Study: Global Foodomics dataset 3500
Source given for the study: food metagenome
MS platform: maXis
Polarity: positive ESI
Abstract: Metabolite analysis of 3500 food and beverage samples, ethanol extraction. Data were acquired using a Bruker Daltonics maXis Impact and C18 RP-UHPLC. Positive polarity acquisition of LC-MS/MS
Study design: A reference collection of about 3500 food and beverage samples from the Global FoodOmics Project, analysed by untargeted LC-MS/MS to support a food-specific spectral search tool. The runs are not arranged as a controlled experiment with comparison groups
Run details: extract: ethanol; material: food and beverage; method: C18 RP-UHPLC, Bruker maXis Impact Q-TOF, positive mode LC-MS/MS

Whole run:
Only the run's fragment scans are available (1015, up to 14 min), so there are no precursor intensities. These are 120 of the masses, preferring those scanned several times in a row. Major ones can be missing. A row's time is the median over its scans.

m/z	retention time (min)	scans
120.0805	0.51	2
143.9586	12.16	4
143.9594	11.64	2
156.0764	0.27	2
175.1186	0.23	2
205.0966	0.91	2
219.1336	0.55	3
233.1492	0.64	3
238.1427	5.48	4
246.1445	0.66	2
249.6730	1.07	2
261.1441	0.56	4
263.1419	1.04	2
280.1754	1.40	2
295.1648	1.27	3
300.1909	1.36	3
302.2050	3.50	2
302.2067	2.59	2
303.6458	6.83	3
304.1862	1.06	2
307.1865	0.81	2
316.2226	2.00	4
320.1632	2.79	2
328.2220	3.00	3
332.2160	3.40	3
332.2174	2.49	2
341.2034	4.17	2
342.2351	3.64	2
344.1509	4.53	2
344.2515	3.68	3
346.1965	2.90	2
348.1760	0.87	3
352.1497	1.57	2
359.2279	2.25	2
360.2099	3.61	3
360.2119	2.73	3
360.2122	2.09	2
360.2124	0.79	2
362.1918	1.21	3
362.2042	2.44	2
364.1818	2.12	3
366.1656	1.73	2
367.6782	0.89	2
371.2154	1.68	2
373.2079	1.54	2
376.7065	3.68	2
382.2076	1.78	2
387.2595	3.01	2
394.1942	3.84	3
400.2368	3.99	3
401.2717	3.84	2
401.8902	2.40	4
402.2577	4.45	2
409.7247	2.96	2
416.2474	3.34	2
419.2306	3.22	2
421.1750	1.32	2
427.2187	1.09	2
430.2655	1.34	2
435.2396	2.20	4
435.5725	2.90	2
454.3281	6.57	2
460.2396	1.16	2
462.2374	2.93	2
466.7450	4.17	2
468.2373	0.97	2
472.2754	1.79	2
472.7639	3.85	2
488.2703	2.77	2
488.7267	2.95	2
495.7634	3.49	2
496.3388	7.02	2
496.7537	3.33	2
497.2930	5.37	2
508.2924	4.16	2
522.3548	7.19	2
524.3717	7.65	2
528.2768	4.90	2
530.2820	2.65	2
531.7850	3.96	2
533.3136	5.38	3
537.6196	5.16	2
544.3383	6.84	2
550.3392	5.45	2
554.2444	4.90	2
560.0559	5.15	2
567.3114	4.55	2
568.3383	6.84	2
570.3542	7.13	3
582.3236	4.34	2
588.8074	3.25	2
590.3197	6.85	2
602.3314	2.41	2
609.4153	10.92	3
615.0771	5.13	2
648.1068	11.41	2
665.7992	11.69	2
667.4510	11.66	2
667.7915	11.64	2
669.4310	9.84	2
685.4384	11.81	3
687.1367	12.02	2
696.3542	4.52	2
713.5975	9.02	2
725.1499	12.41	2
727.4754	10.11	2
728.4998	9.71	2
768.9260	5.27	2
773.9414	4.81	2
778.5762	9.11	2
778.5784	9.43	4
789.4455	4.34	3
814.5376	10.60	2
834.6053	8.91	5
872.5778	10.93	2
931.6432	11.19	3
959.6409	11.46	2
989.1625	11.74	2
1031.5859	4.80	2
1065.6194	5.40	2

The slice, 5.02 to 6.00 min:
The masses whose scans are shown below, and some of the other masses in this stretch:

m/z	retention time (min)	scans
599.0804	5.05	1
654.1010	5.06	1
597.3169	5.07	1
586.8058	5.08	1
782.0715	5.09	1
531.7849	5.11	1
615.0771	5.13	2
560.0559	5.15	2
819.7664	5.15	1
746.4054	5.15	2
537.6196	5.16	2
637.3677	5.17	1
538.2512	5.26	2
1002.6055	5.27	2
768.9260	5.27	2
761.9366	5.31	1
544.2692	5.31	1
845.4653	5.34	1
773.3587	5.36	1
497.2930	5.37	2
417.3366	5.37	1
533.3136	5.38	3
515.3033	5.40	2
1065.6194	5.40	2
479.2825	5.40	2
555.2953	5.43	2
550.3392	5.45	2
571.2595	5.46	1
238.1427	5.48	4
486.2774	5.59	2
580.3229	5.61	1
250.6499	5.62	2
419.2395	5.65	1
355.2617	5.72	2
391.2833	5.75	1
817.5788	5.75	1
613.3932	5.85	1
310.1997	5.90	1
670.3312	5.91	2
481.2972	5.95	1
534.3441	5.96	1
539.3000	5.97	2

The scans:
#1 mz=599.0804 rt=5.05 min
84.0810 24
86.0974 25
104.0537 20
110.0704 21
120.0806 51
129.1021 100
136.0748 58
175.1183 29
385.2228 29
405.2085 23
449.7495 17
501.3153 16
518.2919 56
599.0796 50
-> Small ions: 110.0704 C5H8N3+, 84.0810 C5H10N+. No confident formula. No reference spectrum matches.

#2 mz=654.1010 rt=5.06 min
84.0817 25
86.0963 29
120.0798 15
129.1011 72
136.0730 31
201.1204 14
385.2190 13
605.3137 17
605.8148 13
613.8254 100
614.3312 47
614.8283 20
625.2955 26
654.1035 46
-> Small ions: 86.0963 C5H12N+. No confident formula. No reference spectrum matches.

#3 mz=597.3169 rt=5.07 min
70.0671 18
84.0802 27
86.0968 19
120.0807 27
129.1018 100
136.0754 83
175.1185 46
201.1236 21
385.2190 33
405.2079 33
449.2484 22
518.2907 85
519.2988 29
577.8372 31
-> Small ions: 86.0968 C5H12N+, 84.0802 C5H10N+. No confident formula. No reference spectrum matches.

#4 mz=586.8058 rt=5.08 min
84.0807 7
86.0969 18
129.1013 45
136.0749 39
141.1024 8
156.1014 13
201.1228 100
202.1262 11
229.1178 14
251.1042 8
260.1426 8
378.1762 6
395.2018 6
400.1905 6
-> Small ions: 141.1024 C7H13N2O+, 86.0969 C5H12N+, 84.0807 C5H10N+. No confident formula. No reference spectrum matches.

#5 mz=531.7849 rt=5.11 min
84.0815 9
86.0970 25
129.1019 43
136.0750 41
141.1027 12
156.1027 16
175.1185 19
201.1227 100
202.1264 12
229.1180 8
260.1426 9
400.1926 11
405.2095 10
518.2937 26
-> Small ions: 141.1027 C7H13N2O+, 86.0970 C5H12N+, 84.0815 C5H10N+. No confident formula. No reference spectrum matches.

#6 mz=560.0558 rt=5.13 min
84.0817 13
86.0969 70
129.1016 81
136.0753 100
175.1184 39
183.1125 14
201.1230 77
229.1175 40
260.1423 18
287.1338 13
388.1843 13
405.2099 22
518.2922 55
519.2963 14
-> Small ions: 86.0969 C5H12N+. No confident formula. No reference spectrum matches.

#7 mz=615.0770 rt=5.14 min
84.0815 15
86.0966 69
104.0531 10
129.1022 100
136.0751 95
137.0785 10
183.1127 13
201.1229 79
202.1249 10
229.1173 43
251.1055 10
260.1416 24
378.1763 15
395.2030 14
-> Small ions: 86.0966 C5H12N+, 84.0815 C5H10N+. No confident formula. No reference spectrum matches.

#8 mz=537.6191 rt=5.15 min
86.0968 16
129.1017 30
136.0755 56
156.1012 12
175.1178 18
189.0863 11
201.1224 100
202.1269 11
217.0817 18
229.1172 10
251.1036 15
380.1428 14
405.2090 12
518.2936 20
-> Small ions: 86.0968 C5H12N+. No confident formula. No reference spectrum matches.

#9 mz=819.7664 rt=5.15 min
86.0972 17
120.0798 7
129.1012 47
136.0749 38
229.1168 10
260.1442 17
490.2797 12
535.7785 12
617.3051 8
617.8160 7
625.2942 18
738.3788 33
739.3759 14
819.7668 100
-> Small ions: 86.0972 C5H12N+. No confident formula. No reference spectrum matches.

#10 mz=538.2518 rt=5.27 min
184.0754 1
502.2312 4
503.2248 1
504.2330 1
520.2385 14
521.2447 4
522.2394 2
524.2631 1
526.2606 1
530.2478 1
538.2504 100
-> Precursor loses H2O to 520.2385, 2 H2O to 502.2312. Candidate ion formulas, none certain: C34H37NO3P+ 0.82; C27H37N3NaO7+ 0.11. The first would be C34H36NO3P as [M+H]+. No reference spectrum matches.

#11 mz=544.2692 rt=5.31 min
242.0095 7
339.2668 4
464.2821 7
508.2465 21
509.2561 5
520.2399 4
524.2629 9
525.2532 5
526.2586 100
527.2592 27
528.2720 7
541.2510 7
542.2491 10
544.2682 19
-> Precursor loses H2O to 526.2586, 2 H2O to 508.2465. No confident formula. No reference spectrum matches.

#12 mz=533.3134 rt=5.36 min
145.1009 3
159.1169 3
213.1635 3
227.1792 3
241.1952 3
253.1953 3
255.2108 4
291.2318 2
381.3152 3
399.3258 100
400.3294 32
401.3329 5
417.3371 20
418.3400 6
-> Assigned ions: 417.3371 C24H49O3S+, 399.3258 C24H47O2S+. Likely formula C27H48O8S ([M+H]+, ion C27H49O8S+). Class: Steroids and steroid derivatives.
Candidates for C27H48O8S [M+H]+, with the chance of each: 25% 5b-Cyprinol sulfate, CC(CCCC(CO)COS(=O)(=O)O)C1CCC2C3C(O)CC4CC(O)CCC4(C)C3CC(O)C12C; 9% CC(CCCC(CO)CO)C1CCC2C3C(O)CC4CC(OS(=O)(=O)O)CCC4(C)C3CC(O)C12C; 3% CC(CO)C(CCC(C)C1CCC2C3C(O)CC4CC(O)CCC4(C)C3CC(O)C12C)OS(=O)(=O)O (in silico); 63% none of these

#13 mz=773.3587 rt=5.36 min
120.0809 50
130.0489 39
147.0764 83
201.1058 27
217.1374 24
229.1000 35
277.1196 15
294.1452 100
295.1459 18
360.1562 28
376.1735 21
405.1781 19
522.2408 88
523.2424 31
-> Small ions: 130.0489 C5H8NO3+. No confident formula. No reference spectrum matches.

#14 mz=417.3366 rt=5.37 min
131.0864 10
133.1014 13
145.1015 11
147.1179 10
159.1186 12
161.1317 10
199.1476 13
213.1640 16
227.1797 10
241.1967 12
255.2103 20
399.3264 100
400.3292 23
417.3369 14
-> Composition C27H45O3+; not identified further. Class: Steroids and steroid derivatives.

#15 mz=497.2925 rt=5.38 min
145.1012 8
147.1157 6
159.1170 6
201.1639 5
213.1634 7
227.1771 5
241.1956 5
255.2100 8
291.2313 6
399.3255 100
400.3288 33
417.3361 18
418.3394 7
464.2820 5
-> Composition C27H45O6S+; not identified further. Class: Steroids and steroid derivatives.

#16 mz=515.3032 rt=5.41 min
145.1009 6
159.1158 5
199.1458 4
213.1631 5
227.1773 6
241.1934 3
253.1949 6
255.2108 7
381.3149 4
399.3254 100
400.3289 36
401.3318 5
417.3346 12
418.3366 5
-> Neutral formula C27H48O8S ([M+H-H2O]+); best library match CARP toxin, SMILES CC(CCCC(CO)COS(=O)(=O)O)C1CCC2C3C(O)CC4CC(O)CCC4(C)C3CC(O)C12C. Alternative with the same formula: CC(CCCC(C)(O)COS(=O)(=O)O)C1CCC2C3C(O)CC4CC(O)CCC4(C)C3CC(O)C12C. (Lipids and lipid-like molecules > Steroids and steroid derivatives)

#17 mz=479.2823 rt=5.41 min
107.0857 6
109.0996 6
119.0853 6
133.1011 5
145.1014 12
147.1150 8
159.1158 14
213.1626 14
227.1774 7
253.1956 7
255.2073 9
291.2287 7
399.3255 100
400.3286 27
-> Precursor loses SO3 to 399.3255. Likely formula C27H46O7S ([M+H-2H2O]+, ion C27H43O5S+). Class: Steroids and steroid derivatives.

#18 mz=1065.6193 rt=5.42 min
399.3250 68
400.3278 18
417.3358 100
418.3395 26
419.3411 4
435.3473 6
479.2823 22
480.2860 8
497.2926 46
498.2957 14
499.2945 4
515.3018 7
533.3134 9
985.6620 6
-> Comes out with scan 16, and the two masses fit one molecule, C27H48O8S, as [M+H-H2O]+ there and [2M+H]+ here. The ion is then C54H97O16S2+.
Candidates for C27H48O8S [2M+H]+, with the chance of each: 24% 5b-Cyprinol sulfate, CC(CCCC(CO)COS(=O)(=O)O)C1CCC2C3C(O)CC4CC(O)CCC4(C)C3CC(O)C12C; 7% CC(CCCC(CO)COS(=O)(=O)O)C1CCC2C3C(O)CC4CC(O)CCC4(C)C3C(O)CC12C; 3% CC(CCCC(C)(O)COS(=O)(=O)O)C1CCC2C3C(O)CC4CC(O)CCC4(C)C3CC(O)C12C; 66% none of these

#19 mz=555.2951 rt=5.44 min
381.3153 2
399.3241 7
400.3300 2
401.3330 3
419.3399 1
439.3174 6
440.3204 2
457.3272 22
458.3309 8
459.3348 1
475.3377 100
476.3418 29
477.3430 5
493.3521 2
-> Comes out with scan 12, and together they fit one molecule, C27H48O8S, as [M+H]+ there and [M+Na]+ here. That would make the ion C27H48NaO8S+.

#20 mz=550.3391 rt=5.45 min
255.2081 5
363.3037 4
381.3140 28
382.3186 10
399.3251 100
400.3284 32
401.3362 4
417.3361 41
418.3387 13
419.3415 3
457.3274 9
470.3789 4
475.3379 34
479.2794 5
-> Appears at about the same time as scan 12, and the two masses fit one molecule, C27H48O8S, as [M+H]+ there and [M+NH4]+ here. That would make the ion C27H52NO8S+.

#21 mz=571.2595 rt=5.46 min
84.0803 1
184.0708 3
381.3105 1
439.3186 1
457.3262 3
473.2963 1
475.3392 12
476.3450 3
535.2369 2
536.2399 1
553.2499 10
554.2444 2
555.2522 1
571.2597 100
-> Precursor loses H2O to 553.2499, 2 H2O to 535.2369. Small ions: 84.0803 C5H10N+. No confident formula. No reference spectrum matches.

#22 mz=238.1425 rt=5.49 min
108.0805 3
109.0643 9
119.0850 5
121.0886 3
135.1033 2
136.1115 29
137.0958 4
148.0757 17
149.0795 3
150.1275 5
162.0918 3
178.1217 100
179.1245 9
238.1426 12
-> Precursor loses C2H4O2 to 178.1217. Assigned ions: 178.1217 C11H16NO+, 136.1115 C9H14N+. Likely formula C13H19NO3 ([M+H]+, ion C13H20NO3+).

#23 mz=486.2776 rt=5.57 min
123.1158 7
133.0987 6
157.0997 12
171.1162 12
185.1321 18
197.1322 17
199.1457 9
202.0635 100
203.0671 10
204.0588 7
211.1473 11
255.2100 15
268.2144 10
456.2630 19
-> Small ions: 171.1162 C13H15+, 123.1158 C9H15+. No confident formula. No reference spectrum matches.

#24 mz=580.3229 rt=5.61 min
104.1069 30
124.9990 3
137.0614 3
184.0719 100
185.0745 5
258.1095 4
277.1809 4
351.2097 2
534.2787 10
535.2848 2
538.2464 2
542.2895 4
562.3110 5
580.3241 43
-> Precursor loses C2H6O to 534.2787. Small ions: 104.1069 C5H14NO+. No confident formula. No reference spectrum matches.

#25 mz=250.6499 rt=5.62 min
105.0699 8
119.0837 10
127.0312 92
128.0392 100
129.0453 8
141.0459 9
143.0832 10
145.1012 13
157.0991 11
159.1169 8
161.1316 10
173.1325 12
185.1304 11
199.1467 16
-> No confident formula. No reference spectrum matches.

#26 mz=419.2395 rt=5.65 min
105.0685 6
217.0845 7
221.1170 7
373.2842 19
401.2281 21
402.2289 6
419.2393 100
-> Precursor loses H2O to 401.2281. Best ion formula, uncertain: C22H36NaO6+.
Candidates for C22H36O6 [M+Na]+, with the chance of each: 16% COCCCCC(C)C(O)C=CC1C(O)CC(=O)C1CC=CCCCC(=O)O; 9% 16,16-dimethyl-6-keto Prostaglandin E1, CCCCC(C)(C)C(O)C=CC1C(O)CC(=O)C1CC(=O)CCCCC(=O)O; 75% none of these

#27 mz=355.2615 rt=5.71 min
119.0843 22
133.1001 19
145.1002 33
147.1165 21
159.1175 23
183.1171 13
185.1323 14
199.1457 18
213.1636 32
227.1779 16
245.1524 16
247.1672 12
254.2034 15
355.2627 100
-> Fragments: 213.1636 C16H21+, 147.1165 C11H15+, 145.1002 C11H13+, 119.0843 C9H11+. Likely formula C24H38O4 ([M+H-2H2O]+, ion C24H35O2+). Class: Steroids and steroid derivatives.
Candidates for C24H38O4 [M+H-2H2O]+, with the chance of each: 38% Apocholic acid, CC(CCC(=O)O)C1CCC2=C3CCC4CC(O)CCC4(C)C3CC(O)C21C; 21% CC(CCC(=O)O)C1CCC2C3C(O)CC4CCC=CC4(C)C3CC(O)C12C; 41% none of these

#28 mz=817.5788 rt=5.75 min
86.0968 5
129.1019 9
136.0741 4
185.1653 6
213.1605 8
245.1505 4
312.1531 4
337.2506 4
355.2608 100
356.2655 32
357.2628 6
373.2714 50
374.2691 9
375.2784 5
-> Composition C48H81O10+; not identified further. Class: Steroids and steroid derivatives.

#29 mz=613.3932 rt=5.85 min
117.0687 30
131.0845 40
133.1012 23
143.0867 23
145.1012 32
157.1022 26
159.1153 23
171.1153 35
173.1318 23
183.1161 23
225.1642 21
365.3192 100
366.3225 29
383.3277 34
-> Likely formula C33H56O10 ([M+H]+, ion C33H57O10+). Class: Steroids and steroid derivatives. A better scan would help confirm this.
Candidates for C33H56O10 [M+H]+, with the chance of each: 41% cholestane-3,7,12,25-tetrol-3-glucuronide, CC(CCCC(C)(C)O)C1CCC2C3C(O)CC4CC(OC5OC(C(=O)O)C(O)C(O)C5O)CCC4(C)C3CC(O)C12C; 5% CC(C)CC(CC(C)C1CCC2C3C(O)CC4CC(O)CCC4(C)C3CC(O)C12C)OC1OC(C(=O)O)C(O)C(O)C1O; 54% none of these

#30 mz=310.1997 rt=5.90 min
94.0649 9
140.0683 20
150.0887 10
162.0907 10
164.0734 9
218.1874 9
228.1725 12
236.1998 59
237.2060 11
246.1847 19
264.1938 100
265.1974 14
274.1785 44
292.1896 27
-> Peaks explained: 274.1785 C17H24NO2+, 264.1938 C16H26NO2+, 236.1998 C15H26NO+. Composition C17H28NO4+; not identified further.

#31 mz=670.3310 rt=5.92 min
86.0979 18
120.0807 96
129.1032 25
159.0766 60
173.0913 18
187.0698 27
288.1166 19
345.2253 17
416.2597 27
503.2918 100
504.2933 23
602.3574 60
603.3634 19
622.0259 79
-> Small ions: 173.0913 C7H13N2O3+. No confident formula. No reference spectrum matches.

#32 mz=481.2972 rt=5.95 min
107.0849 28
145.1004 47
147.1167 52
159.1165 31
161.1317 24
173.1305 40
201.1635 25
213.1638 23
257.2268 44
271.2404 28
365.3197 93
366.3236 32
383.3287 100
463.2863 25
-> Assigned ions: 383.3287 C27H43O+, 271.2404 C20H31+, 257.2268 C19H29+, 159.1165 C12H15+, 147.1167 C11H15+, 145.1004 C11H13+. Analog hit: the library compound | CC(CCC(CCO)OS(=O)(=O)O)C1CCC2C3C(O)CC4CC(O)CCC4(C)C3CC(O)C12C | [M+H-2H2O]+ | delta -1.9793 | +CH2 -O. Ion formula C27H45O5S+. The formula is firmer than the structure.

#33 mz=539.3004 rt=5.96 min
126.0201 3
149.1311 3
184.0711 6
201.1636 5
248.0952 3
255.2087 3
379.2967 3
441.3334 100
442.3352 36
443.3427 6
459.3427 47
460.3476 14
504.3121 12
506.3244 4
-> Likely formula C27H48O7S ([M+Na]+, ion C27H48NaO7S+). Class: Steroids and steroid derivatives.

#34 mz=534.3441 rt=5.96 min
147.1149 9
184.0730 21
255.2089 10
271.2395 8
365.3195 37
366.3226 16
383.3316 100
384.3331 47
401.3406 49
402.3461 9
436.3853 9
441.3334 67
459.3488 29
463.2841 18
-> Appears at about the same time as scan 33, and the two masses fit one molecule, C27H48O7S, as [M+Na]+ there and [M+NH4]+ here. So this ion is probably C27H52NO7S+.

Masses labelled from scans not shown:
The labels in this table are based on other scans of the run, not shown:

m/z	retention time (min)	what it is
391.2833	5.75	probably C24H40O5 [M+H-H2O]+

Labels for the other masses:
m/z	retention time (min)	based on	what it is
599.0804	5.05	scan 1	unlabelled
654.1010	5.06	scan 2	unlabelled
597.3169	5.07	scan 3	unlabelled
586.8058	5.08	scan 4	unlabelled
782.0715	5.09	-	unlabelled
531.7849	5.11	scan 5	unlabelled
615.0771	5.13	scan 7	unlabelled
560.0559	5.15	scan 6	unlabelled
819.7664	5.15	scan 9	unlabelled
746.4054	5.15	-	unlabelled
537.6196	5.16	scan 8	unlabelled
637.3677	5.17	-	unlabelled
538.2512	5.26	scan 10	unlabelled
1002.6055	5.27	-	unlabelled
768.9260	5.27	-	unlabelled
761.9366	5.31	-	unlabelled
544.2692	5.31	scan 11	unlabelled
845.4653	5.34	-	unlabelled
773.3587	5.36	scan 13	unlabelled
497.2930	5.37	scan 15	C27H45O6S+
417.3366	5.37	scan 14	C27H45O3+
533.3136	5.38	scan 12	probably C27H48O8S [M+H]+
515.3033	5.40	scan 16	putatively CARP toxin or an isomer, C27H48O8S [M+H-H2O]+
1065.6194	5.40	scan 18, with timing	probably [2M+H]+ of the molecule that gives 515.3033 (putatively CARP toxin or an isomer)
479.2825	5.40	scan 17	probably C27H46O7S [M+H-2H2O]+
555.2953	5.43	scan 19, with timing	probably [M+Na]+ of the molecule that gives 533.3136 (C27H48O8S)
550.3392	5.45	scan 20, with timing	probably [M+NH4]+ of the molecule that gives 533.3136 (C27H48O8S)
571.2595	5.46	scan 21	unlabelled
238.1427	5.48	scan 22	probably C13H19NO3 [M+H]+
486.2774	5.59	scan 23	unlabelled
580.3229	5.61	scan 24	unlabelled
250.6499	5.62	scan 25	unlabelled
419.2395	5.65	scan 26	tentatively C22H36NaO6+
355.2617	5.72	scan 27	probably C24H38O4 [M+H-2H2O]+
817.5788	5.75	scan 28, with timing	probably [2M+H]+ of the molecule that gives 391.2833 (C24H40O5)
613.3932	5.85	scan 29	probably C33H56O10 [M+H]+
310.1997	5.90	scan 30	C17H28NO4+
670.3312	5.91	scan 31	unlabelled
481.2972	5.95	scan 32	C27H45O5S+
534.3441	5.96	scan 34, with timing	probably [M+NH4]+ of the molecule that gives 539.3000 (C27H48O7S)
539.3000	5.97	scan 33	probably C27H48O7S [M+Na]+

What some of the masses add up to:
- At 5.38 min, 3 masses probably come from one molecule, C27H48O8S: 533.3136 [M+H]+, 555.2953 [M+Na]+ and 550.3392 [M+NH4]+.
- At 5.40 min, 2 masses probably come from one molecule, putatively CARP toxin or an isomer (C27H48O8S): 515.3033 [M+H-H2O]+ and 1065.6194 [2M+H]+.
- At 5.75 min, 2 masses probably come from one molecule, C24H40O5: 391.2833 [M+H-H2O]+ and 817.5788 [2M+H]+.
- At 5.97 min, 2 masses probably come from one molecule, C27H48O7S: 539.3000 [M+Na]+ and 534.3441 [M+NH4]+.